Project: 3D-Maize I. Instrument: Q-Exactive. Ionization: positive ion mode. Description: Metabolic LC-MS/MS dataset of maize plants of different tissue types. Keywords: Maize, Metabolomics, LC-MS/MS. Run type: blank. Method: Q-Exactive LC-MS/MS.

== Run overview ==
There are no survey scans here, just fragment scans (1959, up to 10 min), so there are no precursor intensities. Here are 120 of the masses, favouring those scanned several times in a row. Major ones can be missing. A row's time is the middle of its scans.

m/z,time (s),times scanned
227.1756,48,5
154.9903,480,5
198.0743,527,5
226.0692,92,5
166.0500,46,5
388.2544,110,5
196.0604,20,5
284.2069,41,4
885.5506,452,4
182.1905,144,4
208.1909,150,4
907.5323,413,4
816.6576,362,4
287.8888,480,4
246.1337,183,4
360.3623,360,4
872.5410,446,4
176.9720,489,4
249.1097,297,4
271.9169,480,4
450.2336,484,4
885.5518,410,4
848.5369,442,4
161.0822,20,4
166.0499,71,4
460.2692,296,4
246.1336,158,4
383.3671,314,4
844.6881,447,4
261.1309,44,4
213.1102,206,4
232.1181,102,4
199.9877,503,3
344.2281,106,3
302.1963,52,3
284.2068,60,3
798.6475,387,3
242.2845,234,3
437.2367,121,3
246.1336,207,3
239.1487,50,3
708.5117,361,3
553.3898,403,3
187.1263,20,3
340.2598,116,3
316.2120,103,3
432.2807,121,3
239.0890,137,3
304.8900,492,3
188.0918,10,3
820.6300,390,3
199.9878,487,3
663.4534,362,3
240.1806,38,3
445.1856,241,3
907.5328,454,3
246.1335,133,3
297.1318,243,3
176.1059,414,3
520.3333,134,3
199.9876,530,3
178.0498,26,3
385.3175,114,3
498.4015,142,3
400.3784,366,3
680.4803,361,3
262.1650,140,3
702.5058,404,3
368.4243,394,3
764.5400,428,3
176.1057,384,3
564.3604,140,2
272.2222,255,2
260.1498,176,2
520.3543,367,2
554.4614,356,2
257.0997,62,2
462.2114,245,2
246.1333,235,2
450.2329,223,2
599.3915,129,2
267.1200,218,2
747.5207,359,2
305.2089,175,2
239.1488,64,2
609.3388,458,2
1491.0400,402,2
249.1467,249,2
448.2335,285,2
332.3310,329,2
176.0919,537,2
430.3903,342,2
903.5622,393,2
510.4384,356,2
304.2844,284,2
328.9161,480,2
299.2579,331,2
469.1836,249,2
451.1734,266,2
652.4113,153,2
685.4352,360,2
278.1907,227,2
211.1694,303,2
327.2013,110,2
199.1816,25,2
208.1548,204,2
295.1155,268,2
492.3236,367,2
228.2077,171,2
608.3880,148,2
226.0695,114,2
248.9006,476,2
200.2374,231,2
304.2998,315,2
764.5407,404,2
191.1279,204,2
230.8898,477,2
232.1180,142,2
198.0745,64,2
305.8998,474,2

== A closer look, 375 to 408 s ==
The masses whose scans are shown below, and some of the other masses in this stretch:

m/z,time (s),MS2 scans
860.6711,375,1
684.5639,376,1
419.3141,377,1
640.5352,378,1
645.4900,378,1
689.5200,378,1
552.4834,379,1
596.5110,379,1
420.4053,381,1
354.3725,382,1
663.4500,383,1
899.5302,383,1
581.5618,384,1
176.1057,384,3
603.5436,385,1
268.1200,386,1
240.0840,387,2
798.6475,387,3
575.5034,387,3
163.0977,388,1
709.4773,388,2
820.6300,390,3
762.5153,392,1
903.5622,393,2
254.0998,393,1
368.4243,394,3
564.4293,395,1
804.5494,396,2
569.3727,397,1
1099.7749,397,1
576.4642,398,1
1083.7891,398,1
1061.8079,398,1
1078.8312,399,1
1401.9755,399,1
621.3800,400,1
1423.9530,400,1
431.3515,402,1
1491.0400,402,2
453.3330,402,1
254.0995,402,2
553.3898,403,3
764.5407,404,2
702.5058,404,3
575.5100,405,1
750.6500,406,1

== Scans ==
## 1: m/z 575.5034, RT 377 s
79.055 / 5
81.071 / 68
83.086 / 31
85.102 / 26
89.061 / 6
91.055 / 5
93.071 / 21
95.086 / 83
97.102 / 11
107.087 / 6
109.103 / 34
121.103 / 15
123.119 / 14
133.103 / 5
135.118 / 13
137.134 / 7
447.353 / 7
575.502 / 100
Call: Tentative composition C37H67O4+. The call may need more than this one scan.
Fragment ions:
  575.502: precursor
  137.134: C10H17+
  135.118: C10H15+
  133.103: C10H13+
  123.119: C9H15+
  121.103: C9H13+
  109.103: C8H13+
  107.087: C8H11+
  97.102: C7H13+
  95.086: C7H11+
  93.071: C7H9+
  91.055: C7H7+
  85.102: C6H13+
  83.086: C6H11+
  81.071: C6H9+
  79.055: C6H7+

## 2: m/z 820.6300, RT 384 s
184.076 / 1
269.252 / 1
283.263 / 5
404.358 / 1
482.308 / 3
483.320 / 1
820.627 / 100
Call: Probably HexCer 40:2;O3, C46H87NO9, as [M+Na]+. This ion alone may not settle the call.
Fragment ions:
  820.627: precursor
  482.308: C24H45NNaO7+
  404.358: C26H46NO2+
  283.263: C18H35O2+
  184.076: C12H10NO+

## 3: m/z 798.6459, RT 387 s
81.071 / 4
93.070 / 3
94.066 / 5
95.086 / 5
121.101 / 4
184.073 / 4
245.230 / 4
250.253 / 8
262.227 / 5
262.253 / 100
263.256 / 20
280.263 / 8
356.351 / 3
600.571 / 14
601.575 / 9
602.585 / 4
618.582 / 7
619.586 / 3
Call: Elutes with scan 2, and the two masses fit one molecule, C46H87NO9, as [M+Na]+ there and [M+H]+ here. A weak lead: HexCer 40:2;O3, C46H87NO9, [M+H]+.
Fragment ions:
  618.582: C40H76NO3+
  602.585: C40H76NO2+
  600.571: C40H74NO2+
  280.263: C18H34NO+
  262.253: C18H32N+
  250.253: C17H32N+
  95.086: C7H11+
  94.066: C6H8N+
  81.071: C6H9+

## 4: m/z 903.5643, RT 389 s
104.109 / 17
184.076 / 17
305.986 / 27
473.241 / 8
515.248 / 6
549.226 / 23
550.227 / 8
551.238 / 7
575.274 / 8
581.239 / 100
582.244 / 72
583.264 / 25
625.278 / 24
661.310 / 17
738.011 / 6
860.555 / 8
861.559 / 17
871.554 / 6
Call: Losses from the precursor: C2H2O to 861.559. By mass alone: 104.109 C5H14NO+. Often a marker: 104.109 (choline); isomers are possible. No formula scored well. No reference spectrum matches.

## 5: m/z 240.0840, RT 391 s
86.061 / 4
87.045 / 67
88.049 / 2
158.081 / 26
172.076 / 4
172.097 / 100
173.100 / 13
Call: Ion C9H15NNaO5+, likely [M+Na]+ of C9H15NO5; structure open. Likely class: Carboxylic acids and derivatives. This ion alone may not settle the call.
Fragment ions:
  172.097: C8H14NO3+ loss of CHNaO2
  158.081: C7H12NO3+ loss of C2H3NaO2
  87.045: C4H7O2+

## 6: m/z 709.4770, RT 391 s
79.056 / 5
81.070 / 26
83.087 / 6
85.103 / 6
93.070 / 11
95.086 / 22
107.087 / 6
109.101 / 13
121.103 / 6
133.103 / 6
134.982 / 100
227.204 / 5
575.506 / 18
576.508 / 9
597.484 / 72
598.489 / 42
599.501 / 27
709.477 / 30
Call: Ion C38H71NaO8P+, likely [M+Na]+ of C38H71O8P; structure open. Likely class: Glycerophospholipids.
Fragment ions:
  709.477: precursor
  599.501: C37H68NaO4+
  134.982: CH5NaO4P+
  133.103: C10H13+
  121.103: C9H13+
  109.101: C8H13+
  107.087: C8H11+
  95.086: C7H11+
  93.070: C7H9+
  85.103: C6H13+
  83.087: C6H11+
  81.070: C6H9+
  79.056: C6H7+

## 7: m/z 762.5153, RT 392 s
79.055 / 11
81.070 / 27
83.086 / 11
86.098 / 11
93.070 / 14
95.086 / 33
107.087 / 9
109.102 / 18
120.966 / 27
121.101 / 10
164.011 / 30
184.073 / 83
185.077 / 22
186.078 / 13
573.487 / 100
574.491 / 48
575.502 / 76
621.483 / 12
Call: By mass alone: 109.102 C8H13+, 107.087 C8H11+, 95.086 C7H11+, 93.070 C7H9+, 86.098 C5H12N+, 83.086 C6H11+, 81.070 C6H9+, 79.055 C6H7+. No formula scored well. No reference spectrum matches.

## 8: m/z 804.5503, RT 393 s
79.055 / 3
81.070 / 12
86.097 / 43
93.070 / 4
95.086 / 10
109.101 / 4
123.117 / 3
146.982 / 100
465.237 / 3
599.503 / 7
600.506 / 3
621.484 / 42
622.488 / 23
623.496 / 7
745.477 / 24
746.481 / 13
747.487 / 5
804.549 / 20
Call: A weak lead: PC 36:4, C44H80NO8P, [M+Na]+.
Fragment ions:
  804.549: precursor
  746.481: C40H70NNaO8P+ loss of C4H10
  745.477: C41H71NaO8P+ loss of C3H9N
  146.982: C2H5NaO4P+
  109.101: C8H13+
  95.086: C7H11+
  93.070: C7H9+
  86.097: C5H12N+
  81.070: C6H9+

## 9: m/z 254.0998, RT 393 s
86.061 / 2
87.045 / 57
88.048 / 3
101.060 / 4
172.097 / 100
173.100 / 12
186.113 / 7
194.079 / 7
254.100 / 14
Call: Tentatively 2-[acetyl(2-acetyloxyethyl)amino]ethyl acetate, CC(=O)OCCN(CCOC(C)=O)C(C)=O (C10H17NO5, [M+Na]+). Likely class: Carboxylic acids and derivatives.
Fragment ions:
  254.100: precursor
  194.079: C8H13NNaO3+ loss of C2H4O2
  186.113: C9H16NO3+ loss of CHNaO2
  172.097: C8H14NO3+ loss of C2H3NaO2
  101.060: C5H9O2+
  87.045: C4H7O2+
Chance of each structure for C10H17NO5 [M+Na]+:
  2-[acetyl(2-acetyloxyethyl)amino]ethyl acetate, CC(=O)OCCN(CCOC(C)=O)C(C)=O: 0.65
  none of these: 0.35

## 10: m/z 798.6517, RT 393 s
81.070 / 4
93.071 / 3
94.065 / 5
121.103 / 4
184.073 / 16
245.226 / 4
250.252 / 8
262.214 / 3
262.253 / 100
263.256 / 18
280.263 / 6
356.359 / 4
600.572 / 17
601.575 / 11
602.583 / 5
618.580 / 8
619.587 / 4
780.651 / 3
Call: Comes out with scan 2, and together they fit one molecule, C46H87NO9, as [M+Na]+ there and [M+H]+ here. That would make the ion C46H88NO9+.
Fragment ions:
  619.587: C44H75O+
  618.580: C40H76NO3+
  600.572: C40H74NO2+
  280.263: C18H34NO+
  262.253: C18H32N+
  250.252: C17H32N+
  245.226: C18H29+
  94.065: C6H8N+
  81.070: C6H9+

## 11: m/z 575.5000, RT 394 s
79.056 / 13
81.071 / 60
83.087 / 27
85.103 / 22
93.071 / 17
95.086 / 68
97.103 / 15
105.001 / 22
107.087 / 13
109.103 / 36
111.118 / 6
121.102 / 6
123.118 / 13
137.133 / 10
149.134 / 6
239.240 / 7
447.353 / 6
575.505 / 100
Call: By mass alone: 149.134 C11H17+, 137.133 C10H17+, 123.118 C9H15+, 121.102 C9H13+, 111.118 C8H15+, 109.103 C8H13+, 107.087 C8H11+, 97.103 C7H13+, 95.086 C7H11+, 93.071 C7H9+, 85.103 C6H13+, 83.087 C6H11+, 81.071 C6H9+, 79.056 C6H7+. Formula candidates: C37H67O4+, score 0.24. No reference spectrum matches.

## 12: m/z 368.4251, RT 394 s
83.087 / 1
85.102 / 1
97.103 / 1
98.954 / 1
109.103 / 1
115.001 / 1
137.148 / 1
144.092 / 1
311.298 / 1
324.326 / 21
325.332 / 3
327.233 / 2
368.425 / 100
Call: Tentative composition C25H54N+. A better scan would help confirm this.

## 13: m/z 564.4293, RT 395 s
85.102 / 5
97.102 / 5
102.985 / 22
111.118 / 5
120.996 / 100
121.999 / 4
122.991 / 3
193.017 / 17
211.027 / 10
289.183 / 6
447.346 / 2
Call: Ion C30H62NO6S+, likely [M+NH4]+ of C30H58O6S; structure open.
Fragment ions:
  211.027: C6H11O6S+
  193.017: C6H9O5S+
  120.996: C3H5O3S+
  111.118: C8H15+
  102.985: C3H3O2S+
  97.102: C7H13+
  85.102: C6H13+
Chance of each structure for C30H58O6S [M+NH4]+:
  Propanoic acid, 3,3'-sulfonylbis-, didodecyl ester, CCCCCCCCCCCCOC(=O)CCS(=O)(=O)CCC(=O)OCCCCCCCCCCCC: 0.46
  none of these: 0.54

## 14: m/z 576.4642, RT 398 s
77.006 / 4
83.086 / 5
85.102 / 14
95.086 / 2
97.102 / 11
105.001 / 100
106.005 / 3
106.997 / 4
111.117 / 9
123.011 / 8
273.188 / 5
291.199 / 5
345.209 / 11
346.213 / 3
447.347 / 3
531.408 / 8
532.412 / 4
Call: Ion C32H66NO5S+, likely [M+NH4]+ of C32H62O5S; structure open. Likely class: Carboxylic acids and derivatives.
Fragment ions:
  531.408: C30H59O5S+ loss of C2H7N
  123.011: C3H7O3S+
  111.117: C8H15+
  105.001: C3H5O2S+
  97.102: C7H13+
  85.102: C6H13+
  83.086: C6H11+
  77.006: C2H5OS+
Chance of each structure for C32H62O5S [M+NH4]+:
  CCCCCCCCCCCCCCOC(=O)CCS(=O)CCC(=O)OCCCCCCCCCCCC (in silico): 0.19
  none of these: 0.81

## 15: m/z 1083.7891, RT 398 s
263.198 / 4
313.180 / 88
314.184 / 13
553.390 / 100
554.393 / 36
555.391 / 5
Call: Ion formula C60H116NaO10S2+; adduct and structure open. This ion alone may not settle the call. Much of the strong signal is not assigned to this ion.

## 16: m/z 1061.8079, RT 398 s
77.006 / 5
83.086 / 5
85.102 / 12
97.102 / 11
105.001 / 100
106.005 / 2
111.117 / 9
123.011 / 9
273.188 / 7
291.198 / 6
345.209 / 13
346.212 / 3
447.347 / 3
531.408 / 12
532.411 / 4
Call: Tentative composition C60H117O10S2+.
Fragment ions:
  123.011: C3H7O3S+
  111.117: C8H15+
  105.001: C3H5O2S+
  97.102: C7H13+
  85.102: C6H13+
  83.086: C6H11+
  77.006: C2H5OS+

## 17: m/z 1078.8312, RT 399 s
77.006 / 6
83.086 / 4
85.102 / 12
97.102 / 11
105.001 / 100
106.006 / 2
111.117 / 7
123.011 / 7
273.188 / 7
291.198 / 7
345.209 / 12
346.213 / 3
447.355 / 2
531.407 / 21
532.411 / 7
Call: Likely CCCCCCCCCCCCOC(=O)CCSCCC(=O)OCCCCCCC(O)CCCCC or a close isomer (C30H58O5S, [2M+NH4]+). This ion alone may not settle the call.
Fragment ions:
  123.011: C3H7O3S+
  111.117: C8H15+
  105.001: C3H5O2S+
  97.102: C7H13+
  85.102: C6H13+
  77.006: C2H5OS+

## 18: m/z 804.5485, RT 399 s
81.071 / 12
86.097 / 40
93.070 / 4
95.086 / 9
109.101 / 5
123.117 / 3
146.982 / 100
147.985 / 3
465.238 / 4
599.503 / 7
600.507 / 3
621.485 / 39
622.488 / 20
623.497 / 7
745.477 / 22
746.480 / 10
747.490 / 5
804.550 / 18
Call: A weak lead: PC 36:4, C44H80NO8P, [M+Na]+.
Fragment ions:
  804.550: precursor
  745.477: C41H71NaO8P+ loss of C3H9N
  146.982: C2H5NaO4P+
  109.101: C8H13+
  95.086: C7H11+
  93.070: C7H9+
  86.097: C5H12N+
  81.071: C6H9+

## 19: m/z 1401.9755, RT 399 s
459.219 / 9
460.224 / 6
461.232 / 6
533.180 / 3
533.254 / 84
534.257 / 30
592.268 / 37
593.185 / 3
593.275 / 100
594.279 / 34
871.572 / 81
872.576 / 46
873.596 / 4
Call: Tentative composition C74H144N2NaO16P2+. This ion alone may not settle the call. Much of the strong signal is not assigned to this ion.

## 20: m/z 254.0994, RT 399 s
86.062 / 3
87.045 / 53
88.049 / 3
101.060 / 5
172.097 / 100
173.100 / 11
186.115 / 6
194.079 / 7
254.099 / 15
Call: Tentatively 2-[acetyl(2-acetyloxyethyl)amino]ethyl acetate, CC(=O)OCCN(CCOC(C)=O)C(C)=O (C10H17NO5, [M+Na]+). Likely class: Carboxylic acids and derivatives.
Fragment ions:
  254.099: precursor
  194.079: C8H13NNaO3+ loss of C2H4O2
  172.097: C8H14NO3+ loss of C2H3NaO2
  101.060: C5H9O2+
  87.045: C4H7O2+
Chance of each structure for C10H17NO5 [M+Na]+:
  2-[acetyl(2-acetyloxyethyl)amino]ethyl acetate, CC(=O)OCCN(CCOC(C)=O)C(C)=O: 0.65
  none of these: 0.35

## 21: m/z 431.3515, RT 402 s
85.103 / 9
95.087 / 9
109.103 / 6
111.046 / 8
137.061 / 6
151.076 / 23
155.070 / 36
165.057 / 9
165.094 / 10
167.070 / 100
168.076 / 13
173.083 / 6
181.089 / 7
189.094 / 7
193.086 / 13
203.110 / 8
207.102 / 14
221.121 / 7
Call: Tentative composition C28H47O3+. A better scan would help confirm this.
Fragment ions:
  207.102: C12H15O3+
  193.086: C11H13O3+
  167.070: C9H11O3+
  155.070: C8H11O3+
  151.076: C9H11O2+
  137.061: C8H9O2+
  111.046: C6H7O2+
  109.103: C8H13+
  95.087: C7H11+
  85.103: C6H13+
Chance of each structure for C28H46O3 [M+H]+:
  CC(=CCC1=C(O)C(C)=C(C)C(=O)C1=O)CCCC(C)CCCC(C)CCCC(C)C: 0.10
  CC1=C(C)C2=C(CCC(C)(CCCC(C)CCCC(C)CCCC(C)C)O2)C(=O)C1=O: 0.09
  none of these: 0.81

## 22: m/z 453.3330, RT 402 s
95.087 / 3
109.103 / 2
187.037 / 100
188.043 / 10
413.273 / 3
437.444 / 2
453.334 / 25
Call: Tentative composition C28H46NaO3+.
Fragment ions:
  453.334: precursor
  187.037: C9H8NaO3+
Chance of each structure for C28H46O3 [M+Na]+:
  Cc1c(O)cc2c(c1C=O)OC(C)(CCCC(C)CCCC(C)CCCC(C)C)CC2: 0.11
  Cc1cc(O)c(C=O)c2c1OC(C)(CCCC(C)CCCC(C)CCCC(C)C)CC2: 0.10
  CC(=O)c1c(O)ccc2c1OC(C)(CCCC(C)CCCC(C)CCCC(C)C)CC2: 0.06
  CC(=O)c1cc2c(cc1O)OC(C)(CCCC(C)CCCC(C)CCCC(C)C)CC2: 0.04
  none of these: 0.69

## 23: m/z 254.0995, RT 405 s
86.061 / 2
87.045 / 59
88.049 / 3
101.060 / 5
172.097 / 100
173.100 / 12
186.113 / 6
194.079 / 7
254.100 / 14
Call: Tentatively 2-[acetyl(2-acetyloxyethyl)amino]ethyl acetate, CC(=O)OCCN(CCOC(C)=O)C(C)=O (C10H17NO5, [M+Na]+). Likely class: Carboxylic acids and derivatives.
Fragment ions:
  254.100: precursor
  194.079: C8H13NNaO3+ loss of C2H4O2
  186.113: C9H16NO3+ loss of CHNaO2
  172.097: C8H14NO3+ loss of C2H3NaO2
  101.060: C5H9O2+
  87.045: C4H7O2+
Chance of each structure for C10H17NO5 [M+Na]+:
  2-[acetyl(2-acetyloxyethyl)amino]ethyl acetate, CC(=O)OCCN(CCOC(C)=O)C(C)=O: 0.65
  none of these: 0.35

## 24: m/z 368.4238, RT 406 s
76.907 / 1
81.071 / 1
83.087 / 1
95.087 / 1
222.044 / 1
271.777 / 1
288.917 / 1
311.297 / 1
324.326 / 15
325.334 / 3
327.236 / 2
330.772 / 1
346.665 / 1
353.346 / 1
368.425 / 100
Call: Tentative composition C25H54N+. A better scan would help confirm this.

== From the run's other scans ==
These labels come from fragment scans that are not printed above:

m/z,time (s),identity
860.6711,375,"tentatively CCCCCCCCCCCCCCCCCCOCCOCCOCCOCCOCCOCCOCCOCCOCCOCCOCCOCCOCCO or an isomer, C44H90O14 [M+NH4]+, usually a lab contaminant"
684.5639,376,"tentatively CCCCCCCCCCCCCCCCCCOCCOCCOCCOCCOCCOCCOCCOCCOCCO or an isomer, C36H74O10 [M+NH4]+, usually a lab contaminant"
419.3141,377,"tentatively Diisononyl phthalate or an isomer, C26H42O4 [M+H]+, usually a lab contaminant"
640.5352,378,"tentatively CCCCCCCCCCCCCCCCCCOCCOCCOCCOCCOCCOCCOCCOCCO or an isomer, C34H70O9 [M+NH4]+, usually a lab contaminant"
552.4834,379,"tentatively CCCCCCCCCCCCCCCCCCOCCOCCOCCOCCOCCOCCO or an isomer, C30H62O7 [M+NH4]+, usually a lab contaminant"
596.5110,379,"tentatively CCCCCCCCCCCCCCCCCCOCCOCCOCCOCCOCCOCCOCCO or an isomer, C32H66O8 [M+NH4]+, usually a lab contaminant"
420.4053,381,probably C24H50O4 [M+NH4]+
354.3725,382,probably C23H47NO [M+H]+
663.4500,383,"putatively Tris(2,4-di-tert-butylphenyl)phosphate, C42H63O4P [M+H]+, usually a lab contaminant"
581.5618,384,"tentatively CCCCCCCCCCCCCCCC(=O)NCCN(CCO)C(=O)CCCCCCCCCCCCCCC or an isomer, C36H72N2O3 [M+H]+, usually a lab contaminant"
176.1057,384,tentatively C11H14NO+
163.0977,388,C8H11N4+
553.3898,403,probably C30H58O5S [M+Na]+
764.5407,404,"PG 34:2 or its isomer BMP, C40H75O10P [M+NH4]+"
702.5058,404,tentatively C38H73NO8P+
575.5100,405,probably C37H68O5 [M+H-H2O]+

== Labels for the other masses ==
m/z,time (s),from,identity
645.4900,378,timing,"probably [M+Na]+ of the molecule that gives 640.5352 (tentatively CCCCCCCCCCCCCCCCCCOCCOCCOCCOCCOCCOCCOCCOCCO or an isomer), usually a lab contaminant"
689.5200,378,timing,"probably [M+Na]+ of the molecule that gives 684.5639 (C36H74O10), usually a lab contaminant"
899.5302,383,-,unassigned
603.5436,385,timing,"probably [M+Na]+ of the molecule that gives 581.5618 (C36H72N2O3), usually a lab contaminant"
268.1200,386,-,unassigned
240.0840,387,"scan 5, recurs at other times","probably C9H15NO5 [M+Na]+ (perhaps background, or a peak's tail)"
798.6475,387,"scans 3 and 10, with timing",probably [M+H]+ of the molecule that gives 820.6300 (likely HexCer 40:2;O3)
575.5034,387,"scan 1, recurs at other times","tentatively C37H67O4+ (perhaps background, or a peak's tail)"
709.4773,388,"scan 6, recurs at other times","probably C38H71O8P [M+Na]+ (perhaps background, or a peak's tail)"
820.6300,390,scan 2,"likely HexCer 40:2;O3, C46H87NO9 [M+Na]+"
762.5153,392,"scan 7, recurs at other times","unassigned (perhaps background, or a peak's tail)"
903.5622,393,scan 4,unassigned
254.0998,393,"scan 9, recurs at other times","tentatively 2-[acetyl(2-acetyloxyethyl)amino]ethyl acetate, C10H17NO5 [M+Na]+, usually a lab contaminant (perhaps background, or a peak's tail)"
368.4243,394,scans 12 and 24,tentatively C25H54N+
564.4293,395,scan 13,probably C30H58O6S [M+NH4]+
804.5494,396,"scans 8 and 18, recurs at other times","tentatively PC 36:4, C44H80NO8P [M+Na]+ (perhaps background, or a peak's tail)"
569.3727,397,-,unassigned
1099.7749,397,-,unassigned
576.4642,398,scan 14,probably C32H62O5S [M+NH4]+
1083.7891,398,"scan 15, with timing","probably [2M+Na]+ of the molecule that gives 1078.8312 (likely CCCCCCCCCCCCOC(=O)CCSCCC(=O)OCCCCCCC(O)CCCCC or an isomer), usually a lab contaminant"
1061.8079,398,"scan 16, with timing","probably [2M+H]+ of the molecule that gives 1078.8312 (likely CCCCCCCCCCCCOC(=O)CCSCCC(=O)OCCCCCCC(O)CCCCC or an isomer), usually a lab contaminant"
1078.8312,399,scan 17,"likely CCCCCCCCCCCCOC(=O)CCSCCC(=O)OCCCCCCC(O)CCCCC or an isomer, C30H58O5S [2M+NH4]+, usually a lab contaminant"
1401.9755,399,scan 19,tentatively C74H144N2NaO16P2+ (the spectrum may be mixed)
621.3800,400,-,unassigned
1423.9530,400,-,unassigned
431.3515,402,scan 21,tentatively C28H47O3+
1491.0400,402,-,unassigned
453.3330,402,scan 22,tentatively C28H46NaO3+
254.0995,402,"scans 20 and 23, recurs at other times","tentatively 2-[acetyl(2-acetyloxyethyl)amino]ethyl acetate, C10H17NO5 [M+Na]+, usually a lab contaminant (perhaps background, or a peak's tail)"
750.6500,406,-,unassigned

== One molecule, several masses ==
- At 376 s, 2 masses probably come from one molecule, tentatively CCCCCCCCCCCCCCCCCCOCCOCCOCCOCCOCCOCCOCCOCCOCCO or an isomer (C36H74O10), usually a lab contaminant: 684.5639 [M+NH4]+ and 689.5200 [M+Na]+.
- At 378 s, 2 masses probably come from one molecule, tentatively CCCCCCCCCCCCCCCCCCOCCOCCOCCOCCOCCOCCOCCOCCO or an isomer (C34H70O9), usually a lab contaminant: 640.5352 [M+NH4]+ and 645.4900 [M+Na]+.
- At 384 s, 2 masses probably come from one molecule, tentatively CCCCCCCCCCCCCCCC(=O)NCCN(CCO)C(=O)CCCCCCCCCCCCCCC or an isomer (C36H72N2O3), usually a lab contaminant: 581.5618 [M+H]+ and 603.5436 [M+Na]+.
- At 390 s, 2 masses probably come from one molecule, likely HexCer 40:2;O3 (C46H87NO9): 820.6300 [M+Na]+ and 798.6475 [M+H]+.
- At 399 s, 3 masses probably come from one molecule, likely CCCCCCCCCCCCOC(=O)CCSCCC(=O)OCCCCCCC(O)CCCCC or an isomer (C30H58O5S), usually a lab contaminant: 1078.8312 [2M+NH4]+, 1061.8079 [2M+H]+ and 1083.7891 [2M+Na]+.